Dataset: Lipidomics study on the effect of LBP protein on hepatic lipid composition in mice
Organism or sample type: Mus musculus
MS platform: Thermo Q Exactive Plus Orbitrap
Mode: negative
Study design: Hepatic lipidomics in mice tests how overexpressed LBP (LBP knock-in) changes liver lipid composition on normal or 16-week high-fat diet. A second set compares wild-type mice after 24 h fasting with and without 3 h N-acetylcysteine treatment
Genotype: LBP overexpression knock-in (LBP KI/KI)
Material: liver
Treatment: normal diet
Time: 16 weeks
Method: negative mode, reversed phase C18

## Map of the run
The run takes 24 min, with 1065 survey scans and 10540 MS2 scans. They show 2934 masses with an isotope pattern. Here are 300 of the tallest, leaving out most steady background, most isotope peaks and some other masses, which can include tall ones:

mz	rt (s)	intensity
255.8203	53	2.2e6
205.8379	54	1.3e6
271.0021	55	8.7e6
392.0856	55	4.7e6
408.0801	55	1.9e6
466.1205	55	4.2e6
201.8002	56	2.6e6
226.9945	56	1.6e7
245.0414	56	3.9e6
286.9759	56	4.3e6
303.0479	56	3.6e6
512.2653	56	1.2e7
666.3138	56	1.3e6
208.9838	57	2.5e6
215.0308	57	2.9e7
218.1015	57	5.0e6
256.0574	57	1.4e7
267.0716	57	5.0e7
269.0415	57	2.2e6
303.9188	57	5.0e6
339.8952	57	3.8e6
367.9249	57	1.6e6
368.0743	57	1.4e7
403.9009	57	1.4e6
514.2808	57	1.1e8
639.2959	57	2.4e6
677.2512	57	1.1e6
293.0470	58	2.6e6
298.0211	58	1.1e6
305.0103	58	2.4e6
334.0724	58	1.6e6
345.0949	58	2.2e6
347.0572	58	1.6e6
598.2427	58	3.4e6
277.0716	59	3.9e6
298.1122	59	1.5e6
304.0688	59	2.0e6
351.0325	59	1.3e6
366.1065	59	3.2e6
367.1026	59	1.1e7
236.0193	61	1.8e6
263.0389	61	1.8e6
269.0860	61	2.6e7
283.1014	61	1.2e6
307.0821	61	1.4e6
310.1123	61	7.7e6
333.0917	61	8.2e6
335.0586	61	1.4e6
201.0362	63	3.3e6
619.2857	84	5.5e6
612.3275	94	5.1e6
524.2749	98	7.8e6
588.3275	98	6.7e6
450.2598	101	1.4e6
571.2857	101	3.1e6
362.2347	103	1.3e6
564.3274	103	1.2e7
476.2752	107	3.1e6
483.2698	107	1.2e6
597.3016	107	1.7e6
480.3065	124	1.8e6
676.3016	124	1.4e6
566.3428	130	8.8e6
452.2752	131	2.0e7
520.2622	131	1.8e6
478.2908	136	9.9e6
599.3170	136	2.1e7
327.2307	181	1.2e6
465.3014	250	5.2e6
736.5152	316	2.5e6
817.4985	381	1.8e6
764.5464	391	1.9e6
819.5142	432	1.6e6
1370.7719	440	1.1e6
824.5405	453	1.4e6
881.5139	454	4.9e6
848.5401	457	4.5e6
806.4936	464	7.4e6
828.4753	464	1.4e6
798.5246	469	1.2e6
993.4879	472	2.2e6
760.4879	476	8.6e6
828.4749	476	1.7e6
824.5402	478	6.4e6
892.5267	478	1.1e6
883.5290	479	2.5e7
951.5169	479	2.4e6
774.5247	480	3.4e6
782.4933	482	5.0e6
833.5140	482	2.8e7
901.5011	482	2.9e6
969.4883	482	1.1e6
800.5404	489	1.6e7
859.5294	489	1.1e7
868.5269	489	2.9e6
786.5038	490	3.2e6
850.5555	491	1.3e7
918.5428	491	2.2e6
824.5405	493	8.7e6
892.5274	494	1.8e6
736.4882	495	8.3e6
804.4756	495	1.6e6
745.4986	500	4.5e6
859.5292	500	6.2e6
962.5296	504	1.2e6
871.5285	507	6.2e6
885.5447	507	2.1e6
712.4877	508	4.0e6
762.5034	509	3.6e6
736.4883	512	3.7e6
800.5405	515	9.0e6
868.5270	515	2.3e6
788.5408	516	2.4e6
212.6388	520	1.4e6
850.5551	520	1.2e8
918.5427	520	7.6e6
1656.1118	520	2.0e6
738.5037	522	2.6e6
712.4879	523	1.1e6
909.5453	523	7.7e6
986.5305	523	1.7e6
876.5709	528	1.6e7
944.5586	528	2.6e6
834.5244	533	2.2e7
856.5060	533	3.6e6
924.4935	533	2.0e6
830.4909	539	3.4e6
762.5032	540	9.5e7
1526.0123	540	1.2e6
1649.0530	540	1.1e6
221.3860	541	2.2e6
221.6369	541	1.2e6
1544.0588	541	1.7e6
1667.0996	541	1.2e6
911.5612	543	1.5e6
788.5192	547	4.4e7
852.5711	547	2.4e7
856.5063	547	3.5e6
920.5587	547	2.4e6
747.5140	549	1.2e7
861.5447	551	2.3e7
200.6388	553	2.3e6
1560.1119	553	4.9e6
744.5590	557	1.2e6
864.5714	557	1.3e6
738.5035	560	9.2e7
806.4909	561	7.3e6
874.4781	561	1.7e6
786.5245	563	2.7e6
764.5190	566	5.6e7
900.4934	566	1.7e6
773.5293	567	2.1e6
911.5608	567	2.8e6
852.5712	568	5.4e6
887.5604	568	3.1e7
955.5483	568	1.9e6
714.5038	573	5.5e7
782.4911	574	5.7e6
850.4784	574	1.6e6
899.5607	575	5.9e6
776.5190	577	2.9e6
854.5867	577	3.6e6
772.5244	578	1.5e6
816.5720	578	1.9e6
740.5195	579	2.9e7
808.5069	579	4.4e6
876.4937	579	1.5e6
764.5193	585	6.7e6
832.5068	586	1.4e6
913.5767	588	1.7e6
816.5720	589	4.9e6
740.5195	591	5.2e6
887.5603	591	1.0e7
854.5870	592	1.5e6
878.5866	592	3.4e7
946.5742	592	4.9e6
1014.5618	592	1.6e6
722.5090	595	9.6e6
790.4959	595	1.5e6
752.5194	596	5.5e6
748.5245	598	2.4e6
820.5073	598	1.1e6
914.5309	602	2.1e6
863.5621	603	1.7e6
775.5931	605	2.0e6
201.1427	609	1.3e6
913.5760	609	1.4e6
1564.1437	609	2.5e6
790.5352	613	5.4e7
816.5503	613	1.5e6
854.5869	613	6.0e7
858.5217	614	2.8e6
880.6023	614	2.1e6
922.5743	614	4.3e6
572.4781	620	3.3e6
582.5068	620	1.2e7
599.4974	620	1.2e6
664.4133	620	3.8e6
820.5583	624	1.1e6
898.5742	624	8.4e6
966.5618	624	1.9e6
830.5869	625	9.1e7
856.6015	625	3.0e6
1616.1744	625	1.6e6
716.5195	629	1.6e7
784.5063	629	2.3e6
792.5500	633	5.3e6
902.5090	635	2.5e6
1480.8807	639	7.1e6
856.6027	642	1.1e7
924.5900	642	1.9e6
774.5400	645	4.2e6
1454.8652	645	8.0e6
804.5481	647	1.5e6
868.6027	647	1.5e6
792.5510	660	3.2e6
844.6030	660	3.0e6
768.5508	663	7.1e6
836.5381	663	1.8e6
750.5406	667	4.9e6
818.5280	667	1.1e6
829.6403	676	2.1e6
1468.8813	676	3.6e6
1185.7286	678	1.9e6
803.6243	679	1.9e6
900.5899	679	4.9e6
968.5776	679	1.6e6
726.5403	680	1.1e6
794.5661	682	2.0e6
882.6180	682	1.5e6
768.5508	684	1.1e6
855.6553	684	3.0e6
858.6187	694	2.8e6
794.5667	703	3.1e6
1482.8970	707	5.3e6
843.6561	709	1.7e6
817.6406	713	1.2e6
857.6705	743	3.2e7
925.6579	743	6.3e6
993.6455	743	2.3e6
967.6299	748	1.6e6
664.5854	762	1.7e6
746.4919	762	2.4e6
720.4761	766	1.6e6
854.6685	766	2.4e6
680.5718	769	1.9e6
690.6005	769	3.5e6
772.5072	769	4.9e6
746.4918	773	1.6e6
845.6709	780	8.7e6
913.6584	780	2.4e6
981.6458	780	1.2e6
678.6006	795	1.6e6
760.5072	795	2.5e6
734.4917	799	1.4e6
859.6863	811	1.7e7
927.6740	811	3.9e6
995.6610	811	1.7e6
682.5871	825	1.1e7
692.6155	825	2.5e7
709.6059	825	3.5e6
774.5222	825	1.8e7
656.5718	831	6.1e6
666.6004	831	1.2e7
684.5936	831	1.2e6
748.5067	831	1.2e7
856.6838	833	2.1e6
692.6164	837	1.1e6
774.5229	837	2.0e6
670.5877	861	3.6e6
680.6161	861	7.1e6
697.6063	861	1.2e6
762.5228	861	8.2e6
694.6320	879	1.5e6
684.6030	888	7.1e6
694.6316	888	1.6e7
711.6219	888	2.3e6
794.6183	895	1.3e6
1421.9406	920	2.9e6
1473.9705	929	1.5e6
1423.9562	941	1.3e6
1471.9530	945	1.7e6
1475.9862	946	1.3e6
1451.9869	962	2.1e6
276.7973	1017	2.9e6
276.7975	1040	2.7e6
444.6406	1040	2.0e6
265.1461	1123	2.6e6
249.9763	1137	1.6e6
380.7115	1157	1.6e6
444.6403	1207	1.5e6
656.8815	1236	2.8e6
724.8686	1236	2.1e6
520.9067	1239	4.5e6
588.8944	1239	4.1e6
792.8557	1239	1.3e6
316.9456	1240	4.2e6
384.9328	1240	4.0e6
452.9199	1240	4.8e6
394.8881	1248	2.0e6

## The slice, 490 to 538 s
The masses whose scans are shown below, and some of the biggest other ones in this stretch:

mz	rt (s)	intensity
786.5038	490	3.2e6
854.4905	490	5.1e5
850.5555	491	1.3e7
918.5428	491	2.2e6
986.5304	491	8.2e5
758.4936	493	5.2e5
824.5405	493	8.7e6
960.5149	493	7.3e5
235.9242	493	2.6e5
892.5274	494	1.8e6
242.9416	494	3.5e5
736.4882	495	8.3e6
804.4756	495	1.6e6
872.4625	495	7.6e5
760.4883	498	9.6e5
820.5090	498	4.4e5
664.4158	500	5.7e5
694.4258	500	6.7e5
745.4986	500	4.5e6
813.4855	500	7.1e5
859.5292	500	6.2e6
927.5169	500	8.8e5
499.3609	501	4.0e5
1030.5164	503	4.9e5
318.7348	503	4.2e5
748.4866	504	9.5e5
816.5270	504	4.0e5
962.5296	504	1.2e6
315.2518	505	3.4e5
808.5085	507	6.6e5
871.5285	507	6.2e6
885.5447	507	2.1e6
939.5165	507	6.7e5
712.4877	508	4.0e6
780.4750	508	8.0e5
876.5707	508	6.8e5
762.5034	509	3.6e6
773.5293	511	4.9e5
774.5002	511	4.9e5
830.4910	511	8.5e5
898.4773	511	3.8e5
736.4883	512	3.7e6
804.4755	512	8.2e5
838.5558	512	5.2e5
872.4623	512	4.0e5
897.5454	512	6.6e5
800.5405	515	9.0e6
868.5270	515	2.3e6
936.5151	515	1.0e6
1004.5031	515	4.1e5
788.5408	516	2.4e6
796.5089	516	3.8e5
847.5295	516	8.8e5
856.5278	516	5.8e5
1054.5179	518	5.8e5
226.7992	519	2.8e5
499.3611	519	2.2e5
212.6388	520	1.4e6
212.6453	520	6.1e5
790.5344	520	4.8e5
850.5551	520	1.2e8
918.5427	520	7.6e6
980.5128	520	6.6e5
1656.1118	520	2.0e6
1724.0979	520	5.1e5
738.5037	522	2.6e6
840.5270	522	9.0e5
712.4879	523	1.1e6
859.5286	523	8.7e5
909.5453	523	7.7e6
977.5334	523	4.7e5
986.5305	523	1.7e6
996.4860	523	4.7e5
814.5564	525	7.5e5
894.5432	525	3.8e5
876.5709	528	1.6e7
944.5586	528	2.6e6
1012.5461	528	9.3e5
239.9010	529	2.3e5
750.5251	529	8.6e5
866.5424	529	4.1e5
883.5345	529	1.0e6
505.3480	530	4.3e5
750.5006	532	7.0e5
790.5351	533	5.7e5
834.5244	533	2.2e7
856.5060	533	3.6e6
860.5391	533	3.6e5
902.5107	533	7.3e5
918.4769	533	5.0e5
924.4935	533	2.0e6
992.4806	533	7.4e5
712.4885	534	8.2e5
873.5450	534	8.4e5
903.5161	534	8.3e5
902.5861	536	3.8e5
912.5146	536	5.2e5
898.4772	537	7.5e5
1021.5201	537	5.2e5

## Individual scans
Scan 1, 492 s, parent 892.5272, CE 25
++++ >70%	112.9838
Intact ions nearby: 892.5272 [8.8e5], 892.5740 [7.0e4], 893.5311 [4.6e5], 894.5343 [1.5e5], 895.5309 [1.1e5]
Tentative composition C46H80NNaO12P-. Another ion of the same compound would help confirm this. Confidence 0.82.
Peak formulas, by exact mass:
112.9838 = C2H2NaO4-

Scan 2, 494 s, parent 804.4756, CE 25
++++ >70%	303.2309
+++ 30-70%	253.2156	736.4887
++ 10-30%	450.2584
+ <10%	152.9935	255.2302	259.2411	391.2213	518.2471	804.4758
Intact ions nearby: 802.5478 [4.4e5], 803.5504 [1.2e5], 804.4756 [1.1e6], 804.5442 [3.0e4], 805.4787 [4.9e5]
Likely the lipid PE 36:5 (C41H72NO8P, [M-H+HCOONa]-). Another ion of the same compound would help confirm this. Confidence 0.73.
Peak formulas, by exact mass:
253.2156 = C16H29O2-
259.2411 = C19H31-
303.2309 = C20H31O2-
736.4887 = C41H71NO8P- (loss of CHNaO2)
804.4758 = C42H72NNaO10P- (precursor)

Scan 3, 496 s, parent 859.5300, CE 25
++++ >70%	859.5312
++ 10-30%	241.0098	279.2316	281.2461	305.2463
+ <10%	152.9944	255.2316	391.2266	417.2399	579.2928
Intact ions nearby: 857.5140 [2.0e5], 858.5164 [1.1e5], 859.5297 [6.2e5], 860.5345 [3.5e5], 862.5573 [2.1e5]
Fragments are those of a phosphatidylinositol. Mass fits PI 36:3, C45H81O13P, as [M-H]-.
Peak formulas, by exact mass:
152.9944 = C3H6O5P-
241.0098 = C6H10O8P-
255.2316 = C16H31O2-
279.2316 = C18H31O2-
281.2461 = C18H33O2-
305.2463 = C20H33O2-
417.2399 = C28H33O3-
859.5312 = C45H80O13P- (precursor)

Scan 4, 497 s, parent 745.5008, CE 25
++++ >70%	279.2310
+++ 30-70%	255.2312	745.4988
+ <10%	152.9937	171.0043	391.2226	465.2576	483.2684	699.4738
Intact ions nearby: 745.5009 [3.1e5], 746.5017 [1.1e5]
The fragments point to phosphatidylglycerol (or its isomer BMP): PG 16:0_18:2, C40H75O10P, [M-H]-.
Peak formulas, by exact mass:
255.2312 = C16H31O2-
279.2310 = C18H31O2-
745.4988 = C40H74O10P- (precursor)

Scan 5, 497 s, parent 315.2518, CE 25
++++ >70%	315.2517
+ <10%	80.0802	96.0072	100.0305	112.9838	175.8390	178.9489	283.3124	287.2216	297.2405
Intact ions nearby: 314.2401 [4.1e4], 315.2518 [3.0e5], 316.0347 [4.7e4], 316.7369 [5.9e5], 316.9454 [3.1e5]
The ion is C18H35O4-. A better scan would help confirm this.

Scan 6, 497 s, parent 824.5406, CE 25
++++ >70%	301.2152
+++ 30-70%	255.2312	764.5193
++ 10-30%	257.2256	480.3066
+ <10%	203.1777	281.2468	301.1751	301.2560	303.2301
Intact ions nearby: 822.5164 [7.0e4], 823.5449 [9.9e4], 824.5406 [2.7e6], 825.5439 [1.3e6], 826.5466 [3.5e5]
Lipid: PC 16:0_20:5 (C44H78NO8P, [M+HCOO]-).
Peak formulas, by exact mass:
255.2312 = C16H31O2-
257.2256 = C19H29-
301.2152 = C20H29O2-
303.2301 = C20H31O2-
480.3066 = C23H47NO7P-
764.5193 = C43H75NO8P- (loss of C2H4O2)

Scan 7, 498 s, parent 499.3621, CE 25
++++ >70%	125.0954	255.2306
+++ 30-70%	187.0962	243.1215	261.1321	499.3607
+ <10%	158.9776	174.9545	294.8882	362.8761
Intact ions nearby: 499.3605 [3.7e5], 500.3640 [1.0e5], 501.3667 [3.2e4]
The ion is C28H51O7-. Confidence 1.00.
Peak formulas, by exact mass:
125.0954 = C8H13O-
187.0962 = C9H15O4-
243.1215 = C12H19O5-
255.2306 = C16H31O2-
261.1321 = C12H21O6-
499.3607 = C28H51O7- (precursor)

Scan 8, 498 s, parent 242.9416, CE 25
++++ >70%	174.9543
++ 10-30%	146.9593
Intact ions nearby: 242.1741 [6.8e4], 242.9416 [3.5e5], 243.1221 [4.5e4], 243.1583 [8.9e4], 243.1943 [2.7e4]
Reads as inorganic or metal-containing ion. A better scan would help confirm this. Confidence 0.78.

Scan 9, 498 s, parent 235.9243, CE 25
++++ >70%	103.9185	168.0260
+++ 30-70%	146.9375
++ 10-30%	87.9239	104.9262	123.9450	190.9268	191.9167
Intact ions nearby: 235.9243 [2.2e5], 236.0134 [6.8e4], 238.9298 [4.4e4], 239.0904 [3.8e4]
Reads as inorganic or metal-containing ion. Confidence 0.80.

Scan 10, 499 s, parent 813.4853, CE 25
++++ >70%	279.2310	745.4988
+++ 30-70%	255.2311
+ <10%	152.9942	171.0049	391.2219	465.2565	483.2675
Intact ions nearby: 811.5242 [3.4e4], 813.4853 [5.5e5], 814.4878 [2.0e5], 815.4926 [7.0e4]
Elutes with scan 4, and the two masses fit one molecule, C40H75O10P, as [M-H]- there and [M-H+HCOONa]- here. That would make the ion C41H75NaO12P-.
Peak formulas, by exact mass:
255.2311 = C16H31O2-
279.2310 = C18H31O2-
745.4988 = C40H74O10P- (loss of CHNaO2)

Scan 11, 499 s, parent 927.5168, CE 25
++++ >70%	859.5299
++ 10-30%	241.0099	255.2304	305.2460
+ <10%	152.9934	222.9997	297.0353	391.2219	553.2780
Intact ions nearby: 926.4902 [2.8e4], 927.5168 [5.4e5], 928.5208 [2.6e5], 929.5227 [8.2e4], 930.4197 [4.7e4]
Comes out with scan 3, and the two masses fit one molecule, C45H81O13P, as [M-H]- there and [M-H+HCOONa]- here. Likely the lipid PI 36:3 (C45H81O13P, [M-H+HCOONa]-). Another ion of the same compound would help confirm this. Confidence 0.88.
Peak formulas, by exact mass:
255.2304 = C16H31O2-
305.2460 = C20H33O2-
859.5299 = C45H80O13P- (loss of CHNaO2)

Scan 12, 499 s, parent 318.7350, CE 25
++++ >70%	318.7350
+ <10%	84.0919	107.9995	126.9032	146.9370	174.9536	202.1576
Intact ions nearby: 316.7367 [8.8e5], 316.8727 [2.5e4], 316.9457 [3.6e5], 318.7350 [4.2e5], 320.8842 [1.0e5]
Reads as inorganic or metal-containing ion. A better scan would help confirm this. Confidence 0.78.

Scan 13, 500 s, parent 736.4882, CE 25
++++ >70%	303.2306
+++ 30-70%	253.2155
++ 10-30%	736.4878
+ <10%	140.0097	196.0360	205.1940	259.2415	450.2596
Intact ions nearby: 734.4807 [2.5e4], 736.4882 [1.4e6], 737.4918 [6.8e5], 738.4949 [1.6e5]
Comes out with scan 2, and the two masses fit one molecule, C41H72NO8P, as [M-H+HCOONa]- there and [M-H]- here. Fragments are those of a phosphatidylethanolamine. Mass fits PE 16:1_20:4, C41H72NO8P, as [M-H]-. Double-bond positions are not determined.
Peak formulas, by exact mass:
253.2155 = C16H29O2-
259.2415 = C19H31-
303.2306 = C20H31O2-
450.2596 = C21H41NO7P-
736.4878 = C41H71NO8P- (precursor)

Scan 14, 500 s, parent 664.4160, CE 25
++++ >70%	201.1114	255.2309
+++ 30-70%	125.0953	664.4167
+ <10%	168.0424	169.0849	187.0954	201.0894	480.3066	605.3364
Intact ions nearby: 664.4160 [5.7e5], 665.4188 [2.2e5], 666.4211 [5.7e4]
C33H63NO10P-; most likely C33H64NO10P as [M-H]-. No structure assigned. Confidence 0.99.
Peak formulas, by exact mass:
125.0953 = C8H13O-
201.1114 = C10H17O4-
255.2309 = C16H31O2-
480.3066 = C23H47NO7P-
664.4167 = C33H63NO10P- (precursor)

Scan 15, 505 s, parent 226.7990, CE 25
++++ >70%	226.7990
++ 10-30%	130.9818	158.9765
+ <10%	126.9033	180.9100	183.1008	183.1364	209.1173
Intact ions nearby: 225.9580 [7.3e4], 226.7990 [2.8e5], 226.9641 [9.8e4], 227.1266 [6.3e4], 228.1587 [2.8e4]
Reads as inorganic or metal-containing ion. Confidence 0.80.

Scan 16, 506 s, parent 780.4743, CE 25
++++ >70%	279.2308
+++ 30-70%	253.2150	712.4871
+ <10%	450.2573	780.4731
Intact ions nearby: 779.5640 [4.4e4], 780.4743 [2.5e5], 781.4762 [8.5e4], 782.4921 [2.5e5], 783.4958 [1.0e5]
Likely the lipid PE 34:3 (C39H72NO8P, [M-H+HCOONa]-). Another ion of the same compound would help confirm this. Confidence 0.82.
Peak formulas, by exact mass:
253.2150 = C16H29O2-
279.2308 = C18H31O2-
450.2573 = C19H42NNaO7P-
780.4731 = C40H72NNaO10P- (precursor)

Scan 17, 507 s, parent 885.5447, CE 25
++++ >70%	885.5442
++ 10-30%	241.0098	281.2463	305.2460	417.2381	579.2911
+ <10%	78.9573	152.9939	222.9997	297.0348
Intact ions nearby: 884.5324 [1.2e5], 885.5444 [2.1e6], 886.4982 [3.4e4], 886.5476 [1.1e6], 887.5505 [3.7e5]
Fragments are those of a phosphatidylinositol. Mass fits PI 18:1_20:3, C47H83O13P, as [M-H]-.
Peak formulas, by exact mass:
152.9939 = C3H6O5P-
222.9997 = C6H8O7P-
241.0098 = C6H10O8P-
281.2463 = C18H33O2-
297.0348 = C9H14O9P-
305.2460 = C20H33O2-
417.2381 = C21H38O6P-
579.2911 = C27H48O11P-
885.5442 = C47H82O13P- (precursor)

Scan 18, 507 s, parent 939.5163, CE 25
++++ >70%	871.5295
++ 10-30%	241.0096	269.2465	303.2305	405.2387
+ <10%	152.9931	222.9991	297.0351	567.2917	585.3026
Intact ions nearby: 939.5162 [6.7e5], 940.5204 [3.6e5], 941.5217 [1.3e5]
[M-H+HCOONa]- of PI 37:4, C46H81O13P. Another ion of the same compound would help confirm this. Confidence 0.92.
Peak formulas, by exact mass:
269.2465 = C17H33O2-
303.2305 = C20H31O2-
871.5295 = C46H80O13P- (loss of CHNaO2)

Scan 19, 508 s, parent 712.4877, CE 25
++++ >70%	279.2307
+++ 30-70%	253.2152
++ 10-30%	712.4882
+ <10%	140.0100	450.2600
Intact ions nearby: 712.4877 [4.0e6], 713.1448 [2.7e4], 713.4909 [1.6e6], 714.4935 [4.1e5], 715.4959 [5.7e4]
Elutes with scan 16, and the two masses fit one molecule, C39H72NO8P, as [M-H+HCOONa]- there and [M-H]- here. phosphatidylethanolamine; PE 16:1_18:2; C39H72NO8P; [M-H]-.
Peak formulas, by exact mass:
253.2152 = C16H29O2-
279.2307 = C18H31O2-
450.2600 = C21H41NO7P-
712.4882 = C39H71NO8P- (precursor)

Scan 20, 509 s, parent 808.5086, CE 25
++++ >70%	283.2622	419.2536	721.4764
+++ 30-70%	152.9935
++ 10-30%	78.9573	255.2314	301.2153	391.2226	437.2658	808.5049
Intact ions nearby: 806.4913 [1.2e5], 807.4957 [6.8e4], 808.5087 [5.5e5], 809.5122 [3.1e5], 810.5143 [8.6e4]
Lipid: PS 18:0_20:5 (C44H76NO10P, [M-H]-). Chain lengths come from the fragments; sn-positions and double-bond positions are open.
Peak formulas, by exact mass:
255.2314 = C16H31O2-
283.2622 = C18H35O2-
301.2153 = C20H29O2-
391.2226 = C19H36O6P-
419.2536 = C21H40O6P-
437.2658 = C28H37O4-
721.4764 = C41H70O8P- (loss of C3H5NO2)
808.5049 = C44H75NO10P- (precursor)

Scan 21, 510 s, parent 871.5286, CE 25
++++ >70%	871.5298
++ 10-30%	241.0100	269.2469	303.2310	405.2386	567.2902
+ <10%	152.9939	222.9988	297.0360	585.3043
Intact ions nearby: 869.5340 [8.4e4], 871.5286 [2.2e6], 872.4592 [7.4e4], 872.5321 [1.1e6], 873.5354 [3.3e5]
Elutes with scan 18, and the two masses fit one molecule, C46H81O13P, as [M-H+HCOONa]- there and [M-H]- here. Lipid: PI 17:0_20:4 (C46H81O13P, [M-H]-).
Peak formulas, by exact mass:
152.9939 = C3H6O5P-
222.9988 = C6H8O7P-
241.0100 = C6H10O8P-
269.2469 = C17H33O2-
297.0360 = C9H14O9P-
303.2310 = C20H31O2-
405.2386 = C20H38O6P-
567.2902 = C26H48O11P-
871.5298 = C46H80O13P- (precursor)

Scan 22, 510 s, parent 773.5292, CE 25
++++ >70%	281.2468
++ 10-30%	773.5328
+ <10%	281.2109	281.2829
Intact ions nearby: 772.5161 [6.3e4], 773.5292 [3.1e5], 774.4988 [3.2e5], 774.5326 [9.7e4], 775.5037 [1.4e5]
C42H78O10P-; most likely C42H79O10P as [M-H]-. No structure assigned. Confidence 0.86. Class: Glycerophospholipids.
Peak formulas, by exact mass:
281.2468 = C18H33O2-
773.5328 = C42H78O10P- (precursor)

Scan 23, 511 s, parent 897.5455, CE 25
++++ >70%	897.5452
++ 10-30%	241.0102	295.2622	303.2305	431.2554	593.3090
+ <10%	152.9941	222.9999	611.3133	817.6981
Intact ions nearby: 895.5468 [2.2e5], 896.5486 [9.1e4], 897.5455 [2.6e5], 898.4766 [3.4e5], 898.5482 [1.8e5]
phosphatidylinositol; PI 19:1_20:4; C48H83O13P; [M-H]-.
Peak formulas, by exact mass:
152.9941 = C3H6O5P-
222.9999 = C6H8O7P-
241.0102 = C6H10O8P-
295.2622 = C19H35O2-
303.2305 = C20H31O2-
431.2554 = C29H35O3-
897.5452 = C48H82O13P- (precursor)

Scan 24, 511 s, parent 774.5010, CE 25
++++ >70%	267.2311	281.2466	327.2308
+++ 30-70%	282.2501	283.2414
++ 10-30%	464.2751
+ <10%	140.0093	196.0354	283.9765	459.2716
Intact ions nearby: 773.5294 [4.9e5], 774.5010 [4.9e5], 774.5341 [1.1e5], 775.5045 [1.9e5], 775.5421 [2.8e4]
Fragments are those of a phosphatidylethanolamine. Mass fits PE 17:1_22:6, C44H74NO8P, as [M-H]-.
Peak formulas, by exact mass:
267.2311 = C17H31O2-
281.2466 = C18H33O2-
283.2414 = C21H31-
327.2308 = C22H31O2-
464.2751 = C22H43NO7P-

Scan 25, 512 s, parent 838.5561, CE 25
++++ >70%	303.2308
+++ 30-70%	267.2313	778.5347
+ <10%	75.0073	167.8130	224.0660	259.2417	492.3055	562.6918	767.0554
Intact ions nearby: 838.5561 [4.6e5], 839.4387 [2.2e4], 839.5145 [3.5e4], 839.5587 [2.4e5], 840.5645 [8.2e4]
Fragments are those of a phosphatidylcholine. Mass fits PC 17:1_20:4, C45H80NO8P, as [M+HCOO]-.
Peak formulas, by exact mass:
259.2417 = C19H31-
267.2313 = C17H31O2-
303.2308 = C20H31O2-
492.3055 = C24H47NO7P-
778.5347 = C44H77NO8P- (loss of C2H4O2)

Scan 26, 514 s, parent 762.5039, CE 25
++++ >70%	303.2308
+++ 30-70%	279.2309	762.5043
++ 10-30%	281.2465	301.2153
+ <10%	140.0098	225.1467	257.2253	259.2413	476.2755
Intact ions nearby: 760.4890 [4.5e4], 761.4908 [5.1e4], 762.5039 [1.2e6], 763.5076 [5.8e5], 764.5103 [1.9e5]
PE 18:2_20:4, C43H74NO8P, [M-H]-; phosphatidylethanolamine by its class-specific fragments.
Peak formulas, by exact mass:
259.2413 = C19H31-
279.2309 = C18H31O2-
281.2465 = C18H33O2-
301.2153 = C20H29O2-
303.2308 = C20H31O2-
476.2755 = C23H43NO7P-
762.5043 = C43H73NO8P- (precursor)

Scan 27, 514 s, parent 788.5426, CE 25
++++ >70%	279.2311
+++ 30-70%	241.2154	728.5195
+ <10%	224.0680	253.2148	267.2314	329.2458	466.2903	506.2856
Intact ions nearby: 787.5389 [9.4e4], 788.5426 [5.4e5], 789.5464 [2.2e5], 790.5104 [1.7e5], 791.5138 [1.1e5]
Level 3: PC 15:0_18:2 | C41H78NO8P | [M+HCOO]-.
Peak formulas, by exact mass:
241.2154 = C15H29O2-
279.2311 = C18H31O2-
329.2458 = C22H33O2-
466.2903 = C22H45NO7P-
728.5195 = C40H75NO8P- (loss of C2H4O2)

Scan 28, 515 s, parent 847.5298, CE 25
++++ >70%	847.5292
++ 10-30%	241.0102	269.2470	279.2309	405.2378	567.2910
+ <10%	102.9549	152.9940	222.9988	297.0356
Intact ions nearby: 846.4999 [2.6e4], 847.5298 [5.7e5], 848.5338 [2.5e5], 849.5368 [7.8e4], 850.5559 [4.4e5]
Level 3: PI 17:0_18:2 | C44H81O13P | [M-H]-. Double-bond positions are not determined.
Peak formulas, by exact mass:
152.9940 = C3H6O5P-
222.9988 = C6H8O7P-
241.0102 = C6H10O8P-
269.2470 = C17H33O2-
279.2309 = C18H31O2-
297.0356 = C9H14O9P-
405.2378 = C20H38O6P-
567.2910 = C26H48O11P-
847.5292 = C44H80O13P- (precursor)

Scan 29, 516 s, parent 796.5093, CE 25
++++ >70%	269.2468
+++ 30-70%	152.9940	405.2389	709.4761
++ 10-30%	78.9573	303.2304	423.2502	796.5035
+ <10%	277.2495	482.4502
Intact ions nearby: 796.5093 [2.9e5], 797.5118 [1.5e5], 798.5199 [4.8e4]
PS 17:0_20:4, C43H76NO10P, [M-H]-; phosphatidylserine by its class-specific fragments.
Peak formulas, by exact mass:
152.9940 = C3H6O5P-
269.2468 = C17H33O2-
303.2304 = C20H31O2-
405.2389 = C20H38O6P-
423.2502 = C27H35O4-
709.4761 = C40H70O8P- (loss of C3H5NO2)
796.5035 = C43H75NO10P- (precursor)

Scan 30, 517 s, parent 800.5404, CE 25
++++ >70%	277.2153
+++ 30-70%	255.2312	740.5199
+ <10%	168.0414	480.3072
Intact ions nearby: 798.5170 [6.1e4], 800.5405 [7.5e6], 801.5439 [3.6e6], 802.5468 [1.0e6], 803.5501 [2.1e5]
The fragments point to phosphatidylcholine: PC 16:0_18:3, C42H78NO8P, [M+HCOO]-.
Peak formulas, by exact mass:
255.2312 = C16H31O2-
277.2153 = C18H29O2-
480.3072 = C23H47NO7P-
740.5199 = C41H75NO8P- (loss of C2H4O2)

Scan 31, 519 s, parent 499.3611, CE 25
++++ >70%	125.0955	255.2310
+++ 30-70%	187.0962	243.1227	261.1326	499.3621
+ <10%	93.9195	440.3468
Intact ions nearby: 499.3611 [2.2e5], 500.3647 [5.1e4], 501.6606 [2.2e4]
The ion is C28H51O7-. Confidence 1.00. Class: Glycerolipids.
Peak formulas, by exact mass:
125.0955 = C8H13O-
187.0962 = C9H15O4-
243.1227 = C12H19O5-
255.2310 = C16H31O2-
261.1326 = C12H21O6-
499.3621 = C28H51O7- (precursor)

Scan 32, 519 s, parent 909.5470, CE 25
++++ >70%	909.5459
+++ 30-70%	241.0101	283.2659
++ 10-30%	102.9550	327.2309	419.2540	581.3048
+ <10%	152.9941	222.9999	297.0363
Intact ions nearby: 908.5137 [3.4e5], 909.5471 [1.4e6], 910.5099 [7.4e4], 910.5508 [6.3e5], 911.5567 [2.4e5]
[M-H]- of PI 40:6, C49H83O13P; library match, given at the level the spectrum supports. Only the total of carbons and double bonds is known.
Peak formulas, by exact mass:
152.9941 = C3H6O5P-
222.9999 = C6H8O7P-
241.0101 = C6H10O8P-
297.0363 = C9H14O9P-
327.2309 = C22H31O2-
419.2540 = C21H40O6P-
909.5459 = C49H82O13P- (precursor)

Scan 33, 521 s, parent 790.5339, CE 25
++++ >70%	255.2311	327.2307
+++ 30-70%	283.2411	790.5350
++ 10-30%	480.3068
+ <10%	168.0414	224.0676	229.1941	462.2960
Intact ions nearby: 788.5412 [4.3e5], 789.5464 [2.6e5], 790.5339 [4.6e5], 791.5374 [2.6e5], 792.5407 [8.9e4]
The ion is C45H77NO8P-. Confidence 1.00. Class: Glycerophospholipids.
Peak formulas, by exact mass:
168.0414 = C4H11NO4P-
224.0676 = C7H15NO5P-
229.1941 = C17H25-
255.2311 = C16H31O2-
283.2411 = C21H31-
327.2307 = C22H31O2-
790.5350 = C45H77NO8P- (precursor)

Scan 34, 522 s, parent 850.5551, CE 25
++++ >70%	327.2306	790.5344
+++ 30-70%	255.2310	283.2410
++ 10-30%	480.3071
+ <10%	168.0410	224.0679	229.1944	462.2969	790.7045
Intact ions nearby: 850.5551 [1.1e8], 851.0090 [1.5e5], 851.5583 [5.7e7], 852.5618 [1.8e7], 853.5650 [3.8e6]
phosphatidylcholine; PC 16:0_22:6; C46H80NO8P; [M+HCOO]-.
Peak formulas, by exact mass:
168.0410 = C4H11NO4P-
229.1944 = C17H25-
255.2310 = C16H31O2-
283.2410 = C21H31-
327.2306 = C22H31O2-
790.5344 = C45H77NO8P- (loss of C2H4O2)

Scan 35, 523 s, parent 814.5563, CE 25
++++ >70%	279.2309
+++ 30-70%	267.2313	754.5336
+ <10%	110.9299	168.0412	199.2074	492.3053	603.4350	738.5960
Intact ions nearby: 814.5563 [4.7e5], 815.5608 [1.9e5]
The fragments point to phosphatidylcholine: PC 17:1_18:2, C43H80NO8P, [M+HCOO]-. Chain lengths come from the fragments; sn-positions and double-bond positions are open.
Peak formulas, by exact mass:
267.2313 = C17H31O2-
279.2309 = C18H31O2-
492.3053 = C24H47NO7P-
754.5336 = C42H77NO8P- (loss of C2H4O2)

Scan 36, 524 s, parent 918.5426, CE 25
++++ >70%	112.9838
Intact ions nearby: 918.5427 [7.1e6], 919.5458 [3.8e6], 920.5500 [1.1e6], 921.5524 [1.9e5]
Appears at about the same time as scan 34, and the two masses fit one molecule, C46H80NO8P, as [M+HCOO]- there and [M+HCOO+HCOONa]- here. That would make the ion C48H82NNaO12P-.
Peak formulas, by exact mass:
112.9838 = C2H2NaO4-

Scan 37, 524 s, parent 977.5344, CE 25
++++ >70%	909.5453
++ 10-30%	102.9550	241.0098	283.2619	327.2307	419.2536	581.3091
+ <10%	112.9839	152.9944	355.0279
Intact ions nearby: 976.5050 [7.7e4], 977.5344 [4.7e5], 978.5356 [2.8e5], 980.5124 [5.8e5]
Comes out with scan 32, and the two masses fit one molecule, C49H83O13P, as [M-H]- there and [M-H+HCOONa]- here. Likely the lipid PI 40:6 (C49H83O13P, [M-H+HCOONa]-). Another ion of the same compound would help confirm this. Confidence 0.83.
Peak formulas, by exact mass:
102.9550 = HNaO3P-
112.9839 = C2H2NaO4-
283.2619 = C18H35O2-
327.2307 = C22H31O2-
909.5453 = C49H82O13P- (loss of CHNaO2)

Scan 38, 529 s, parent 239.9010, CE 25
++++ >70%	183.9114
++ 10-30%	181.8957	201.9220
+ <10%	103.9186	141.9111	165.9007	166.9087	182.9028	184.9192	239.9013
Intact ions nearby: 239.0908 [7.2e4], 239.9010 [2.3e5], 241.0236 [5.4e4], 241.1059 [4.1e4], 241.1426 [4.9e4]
Reads as inorganic or metal-containing ion. Confidence 0.80.

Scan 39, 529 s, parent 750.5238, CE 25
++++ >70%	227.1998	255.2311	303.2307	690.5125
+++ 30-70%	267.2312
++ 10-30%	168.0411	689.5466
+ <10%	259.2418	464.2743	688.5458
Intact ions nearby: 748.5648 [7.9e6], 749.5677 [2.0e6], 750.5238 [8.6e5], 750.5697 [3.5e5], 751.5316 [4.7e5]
C39H77NO10P-; most likely C38H76NO8P as [M+HCOO]-. No structure assigned. Confidence 0.93.
Peak formulas, by exact mass:
168.0411 = C4H11NO4P-
227.1998 = C14H27O2-
255.2311 = C16H31O2-
259.2418 = C19H31-
267.2312 = C17H31O2-
303.2307 = C20H31O2-
464.2743 = C22H43NO7P-

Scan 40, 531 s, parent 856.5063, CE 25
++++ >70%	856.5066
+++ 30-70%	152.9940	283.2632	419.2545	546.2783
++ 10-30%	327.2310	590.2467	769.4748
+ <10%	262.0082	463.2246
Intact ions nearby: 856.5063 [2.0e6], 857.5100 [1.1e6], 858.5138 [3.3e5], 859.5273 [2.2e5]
The ion is C46H76NNaO10P-. Another ion of the same compound would help confirm this. Confidence 0.98.
Peak formulas, by exact mass:
262.0082 = C6H10NNaO7P-
283.2632 = C18H35O2-
327.2310 = C22H31O2-
463.2246 = C32H31O3-
856.5066 = C46H76NNaO10P- (precursor)

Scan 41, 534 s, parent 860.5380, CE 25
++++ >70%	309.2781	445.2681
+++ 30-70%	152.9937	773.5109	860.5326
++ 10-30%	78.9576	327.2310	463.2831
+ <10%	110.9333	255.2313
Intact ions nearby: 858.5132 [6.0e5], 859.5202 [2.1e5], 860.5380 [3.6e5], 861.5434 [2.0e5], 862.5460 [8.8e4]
[M-H]- of PS 20:1_22:6, C48H80NO10P (rule-based lipid annotation).
Peak formulas, by exact mass:
78.9576 = O3P-
255.2313 = C16H31O2-
309.2781 = C20H37O2-
327.2310 = C22H31O2-
445.2681 = C23H42O6P-
463.2831 = C30H39O4-
860.5326 = C48H79NO10P- (precursor)

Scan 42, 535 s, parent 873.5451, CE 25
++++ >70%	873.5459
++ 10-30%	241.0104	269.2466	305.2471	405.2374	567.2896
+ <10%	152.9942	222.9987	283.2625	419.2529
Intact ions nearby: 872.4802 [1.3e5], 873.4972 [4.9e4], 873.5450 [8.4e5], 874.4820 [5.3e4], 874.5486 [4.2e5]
[M-H]- of PI 17:0_20:3, C46H83O13P (rule-based lipid annotation).
Peak formulas, by exact mass:
152.9942 = C3H6O5P-
222.9987 = C6H8O7P-
241.0104 = C6H10O8P-
269.2466 = C17H33O2-
283.2625 = C18H35O2-
305.2471 = C20H33O2-
405.2374 = C20H38O6P-
419.2529 = C21H40O6P-
567.2896 = C26H48O11P-
873.5459 = C46H82O13P- (precursor)

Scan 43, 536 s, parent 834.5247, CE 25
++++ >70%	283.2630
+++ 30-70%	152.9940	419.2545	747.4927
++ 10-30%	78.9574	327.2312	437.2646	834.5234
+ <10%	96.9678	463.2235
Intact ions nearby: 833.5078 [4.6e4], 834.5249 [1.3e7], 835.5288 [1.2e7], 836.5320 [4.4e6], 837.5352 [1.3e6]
The fragments point to phosphatidylserine: PS 18:0_22:6, C46H78NO10P, [M-H]-.
Peak formulas, by exact mass:
152.9940 = C3H6O5P-
283.2630 = C18H35O2-
327.2312 = C22H31O2-
437.2646 = C21H42O7P-
463.2235 = C25H36O6P-
747.4927 = C43H72O8P- (loss of C3H5NO2)
834.5234 = C46H77NO10P- (precursor)

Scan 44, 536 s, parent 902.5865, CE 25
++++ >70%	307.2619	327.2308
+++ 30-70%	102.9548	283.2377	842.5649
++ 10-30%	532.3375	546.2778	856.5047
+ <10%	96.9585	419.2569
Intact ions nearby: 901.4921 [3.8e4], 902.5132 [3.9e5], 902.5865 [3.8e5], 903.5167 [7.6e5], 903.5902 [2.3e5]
C51H85NO10P-; most likely C50H84NO8P as [M+HCOO]-. No structure assigned. Confidence 0.96.
Peak formulas, by exact mass:
307.2619 = C20H35O2-
327.2308 = C22H31O2-
419.2569 = C28H35O3-
546.2778 = C26H45NO9P-
842.5649 = C49H81NO8P- (loss of C2H4O2)

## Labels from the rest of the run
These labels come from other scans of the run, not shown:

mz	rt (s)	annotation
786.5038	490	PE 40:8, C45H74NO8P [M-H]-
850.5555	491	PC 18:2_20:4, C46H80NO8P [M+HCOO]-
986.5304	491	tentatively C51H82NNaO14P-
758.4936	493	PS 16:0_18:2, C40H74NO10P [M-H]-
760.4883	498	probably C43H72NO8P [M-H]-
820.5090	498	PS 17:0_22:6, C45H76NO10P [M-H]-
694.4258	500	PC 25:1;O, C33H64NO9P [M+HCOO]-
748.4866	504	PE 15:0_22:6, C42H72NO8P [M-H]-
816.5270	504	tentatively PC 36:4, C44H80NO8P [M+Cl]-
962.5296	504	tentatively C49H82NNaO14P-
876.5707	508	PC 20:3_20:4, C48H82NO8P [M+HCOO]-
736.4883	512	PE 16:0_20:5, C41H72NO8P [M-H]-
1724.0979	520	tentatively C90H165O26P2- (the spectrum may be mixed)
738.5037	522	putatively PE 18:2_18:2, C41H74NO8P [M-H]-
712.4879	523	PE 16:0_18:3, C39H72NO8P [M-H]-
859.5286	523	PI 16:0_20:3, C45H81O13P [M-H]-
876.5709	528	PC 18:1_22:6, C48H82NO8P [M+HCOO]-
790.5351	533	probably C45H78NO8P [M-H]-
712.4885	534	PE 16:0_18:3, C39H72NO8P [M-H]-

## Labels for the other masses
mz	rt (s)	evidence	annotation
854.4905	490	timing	probably [M-H+HCOONa]- of the molecule that gives 786.5038 (PE 40:8)
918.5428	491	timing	probably [M+HCOO+HCOONa]- of the molecule that gives 850.5555 (PC 18:2_20:4)
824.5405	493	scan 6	PC 16:0_20:5, C44H78NO8P [M+HCOO]-
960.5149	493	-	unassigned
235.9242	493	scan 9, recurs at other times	probably an inorganic or metal-containing ion (perhaps background, or a peak's tail)
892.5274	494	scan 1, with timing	probably [M+HCOO+HCOONa]- of the molecule that gives 824.5405 (PC 16:0_20:5)
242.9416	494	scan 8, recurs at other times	probably an inorganic or metal-containing ion (perhaps background, or a peak's tail)
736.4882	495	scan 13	PE 16:1_20:4, C41H72NO8P [M-H]-
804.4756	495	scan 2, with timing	probably [M-H+HCOONa]- of the molecule that gives 736.4882 (PE 16:1_20:4)
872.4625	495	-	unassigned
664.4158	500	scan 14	probably C33H64NO10P [M-H]-
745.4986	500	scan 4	PG 16:0_18:2 or its isomer BMP, C40H75O10P [M-H]-
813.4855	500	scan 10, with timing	probably [M-H+HCOONa]- of the molecule that gives 745.4986 (PG 16:0_18:2 or its isomer BMP)
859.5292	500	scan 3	PI 36:3, C45H81O13P [M-H]-
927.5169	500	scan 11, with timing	probably [M-H+HCOONa]- of the molecule that gives 859.5292 (PI 36:3)
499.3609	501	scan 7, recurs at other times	C28H51O7- (perhaps background, or a peak's tail)
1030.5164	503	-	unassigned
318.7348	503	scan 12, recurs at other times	probably an inorganic or metal-containing ion (perhaps background, or a peak's tail)
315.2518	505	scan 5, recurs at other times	probably C18H35O4- (perhaps background, or a peak's tail)
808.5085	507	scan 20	PS 18:0_20:5, C44H76NO10P [M-H]-
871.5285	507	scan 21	PI 17:0_20:4, C46H81O13P [M-H]-
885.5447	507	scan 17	PI 18:1_20:3, C47H83O13P [M-H]-
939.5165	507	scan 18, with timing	probably [M-H+HCOONa]- of the molecule that gives 871.5285 (PI 17:0_20:4)
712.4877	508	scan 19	PE 16:1_18:2, C39H72NO8P [M-H]-
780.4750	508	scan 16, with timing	probably [M-H+HCOONa]- of the molecule that gives 712.4877 (PE 16:1_18:2)
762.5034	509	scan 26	PE 18:2_20:4, C43H74NO8P [M-H]-
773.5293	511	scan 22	probably C42H79O10P [M-H]-
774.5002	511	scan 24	PE 17:1_22:6, C44H74NO8P [M-H]-
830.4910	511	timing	probably [M-H+HCOONa]- of the molecule that gives 762.5034 (PE 18:2_20:4)
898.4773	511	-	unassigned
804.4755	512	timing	probably [M-H+HCOONa]- of the molecule that gives 736.4883 (PE 16:0_20:5)
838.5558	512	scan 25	PC 17:1_20:4, C45H80NO8P [M+HCOO]-
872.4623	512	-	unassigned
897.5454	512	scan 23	PI 19:1_20:4, C48H83O13P [M-H]-
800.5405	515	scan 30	PC 16:0_18:3, C42H78NO8P [M+HCOO]-
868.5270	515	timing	probably [M+HCOO+HCOONa]- of the molecule that gives 800.5405 (PC 16:0_18:3)
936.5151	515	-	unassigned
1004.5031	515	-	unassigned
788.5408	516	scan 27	PC 15:0_18:2, C41H78NO8P [M+HCOO]-
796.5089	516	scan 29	PS 17:0_20:4, C43H76NO10P [M-H]-
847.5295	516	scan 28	PI 17:0_18:2, C44H81O13P [M-H]-
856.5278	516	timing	probably [M+HCOO+HCOONa]- of the molecule that gives 788.5408 (PC 15:0_18:2)
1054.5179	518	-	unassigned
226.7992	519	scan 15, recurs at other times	probably an inorganic or metal-containing ion (perhaps background, or a peak's tail)
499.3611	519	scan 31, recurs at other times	C28H51O7- (perhaps background, or a peak's tail)
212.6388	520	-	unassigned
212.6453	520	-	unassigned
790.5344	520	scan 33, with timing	C45H77NO8P-, probably an in-source fragment of the molecule that gives 850.5551 (PC 16:0_22:6)
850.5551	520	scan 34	PC 16:0_22:6, C46H80NO8P [M+HCOO]-
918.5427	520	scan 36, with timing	probably [M+HCOO+HCOONa]- of the molecule that gives 850.5551 (PC 16:0_22:6)
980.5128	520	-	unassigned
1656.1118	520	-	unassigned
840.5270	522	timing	probably [M+Cl]- of the molecule that gives 850.5551 (PC 16:0_22:6)
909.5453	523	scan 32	putatively PI 40:6, C49H83O13P [M-H]-
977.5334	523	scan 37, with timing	probably [M-H+HCOONa]- of the molecule that gives 909.5453 (putatively PI 40:6)
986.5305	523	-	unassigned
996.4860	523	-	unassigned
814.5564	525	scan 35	PC 17:1_18:2, C43H80NO8P [M+HCOO]-
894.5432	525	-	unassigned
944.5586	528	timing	probably [M+HCOO+HCOONa]- of the molecule that gives 876.5709 (PC 18:1_22:6)
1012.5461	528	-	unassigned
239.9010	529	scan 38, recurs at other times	probably an inorganic or metal-containing ion (perhaps background, or a peak's tail)
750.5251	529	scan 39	probably C38H76NO8P [M+HCOO]-
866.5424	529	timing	probably [M+Cl]- of the molecule that gives 876.5709 (PC 18:1_22:6)
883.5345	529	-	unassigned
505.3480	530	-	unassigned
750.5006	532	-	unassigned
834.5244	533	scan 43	PS 18:0_22:6, C46H78NO10P [M-H]-
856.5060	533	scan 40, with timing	probably [M+Na-2H]- of the molecule that gives 834.5244 (PS 18:0_22:6)
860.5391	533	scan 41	PS 20:1_22:6, C48H80NO10P [M-H]-
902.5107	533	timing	probably [M-H+HCOONa]- of the molecule that gives 834.5244 (PS 18:0_22:6)
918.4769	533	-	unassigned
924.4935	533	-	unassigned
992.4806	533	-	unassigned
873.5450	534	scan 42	PI 17:0_20:3, C46H83O13P [M-H]-
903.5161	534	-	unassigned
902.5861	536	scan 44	probably C50H84NO8P [M+HCOO]-
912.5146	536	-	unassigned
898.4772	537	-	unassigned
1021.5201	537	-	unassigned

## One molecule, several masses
- At 490 s, 2 masses probably come from one molecule, PE 40:8 (C45H74NO8P): 786.5038 [M-H]- and 854.4905 [M-H+HCOONa]-.
- At 491 s, 2 masses probably come from one molecule, PC 18:2_20:4 (C46H80NO8P): 850.5555 [M+HCOO]- and 918.5428 [M+HCOO+HCOONa]-.
- At 493 s, 2 masses probably come from one molecule, PC 16:0_20:5 (C44H78NO8P): 824.5405 [M+HCOO]- and 892.5274 [M+HCOO+HCOONa]-.
- At 495 s, 2 masses probably come from one molecule, PE 16:1_20:4 (C41H72NO8P): 736.4882 [M-H]- and 804.4756 [M-H+HCOONa]-.
- At 500 s, 2 masses probably come from one molecule, PI 36:3 (C45H81O13P): 859.5292 [M-H]- and 927.5169 [M-H+HCOONa]-.
- At 500 s, 2 masses probably come from one molecule, PG 16:0_18:2 or its isomer BMP (C40H75O10P): 745.4986 [M-H]- and 813.4855 [M-H+HCOONa]-.
- At 507 s, 2 masses probably come from one molecule, PI 17:0_20:4 (C46H81O13P): 871.5285 [M-H]- and 939.5165 [M-H+HCOONa]-.
- At 508 s, 2 masses probably come from one molecule, PE 16:1_18:2 (C39H72NO8P): 712.4877 [M-H]- and 780.4750 [M-H+HCOONa]-.
- At 509 s, 2 masses probably come from one molecule, PE 18:2_20:4 (C43H74NO8P): 762.5034 [M-H]- and 830.4910 [M-H+HCOONa]-.
- At 512 s, 2 masses probably come from one molecule, PE 16:0_20:5 (C41H72NO8P): 736.4883 [M-H]- and 804.4755 [M-H+HCOONa]-.
- At 515 s, 2 masses probably come from one molecule, PC 16:0_18:3 (C42H78NO8P): 800.5405 [M+HCOO]- and 868.5270 [M+HCOO+HCOONa]-.
- At 516 s, 2 masses probably come from one molecule, PC 15:0_18:2 (C41H78NO8P): 788.5408 [M+HCOO]- and 856.5278 [M+HCOO+HCOONa]-.
- At 520 s, 4 masses probably come from one molecule, PC 16:0_22:6 (C46H80NO8P): 850.5551 [M+HCOO]-, 840.5270 [M+Cl]-, 918.5427 [M+HCOO+HCOONa]- and 790.5344 fragment.
- At 523 s, 2 masses probably come from one molecule, putatively PI 40:6 (C49H83O13P): 909.5453 [M-H]- and 977.5334 [M-H+HCOONa]-.
- At 528 s, 3 masses probably come from one molecule, PC 18:1_22:6 (C48H82NO8P): 876.5709 [M+HCOO]-, 866.5424 [M+Cl]- and 944.5586 [M+HCOO+HCOONa]-.
- At 533 s, 3 masses probably come from one molecule, PS 18:0_22:6 (C46H78NO10P): 834.5244 [M-H]-, 856.5060 [M+Na-2H]- and 902.5107 [M-H+HCOONa]-.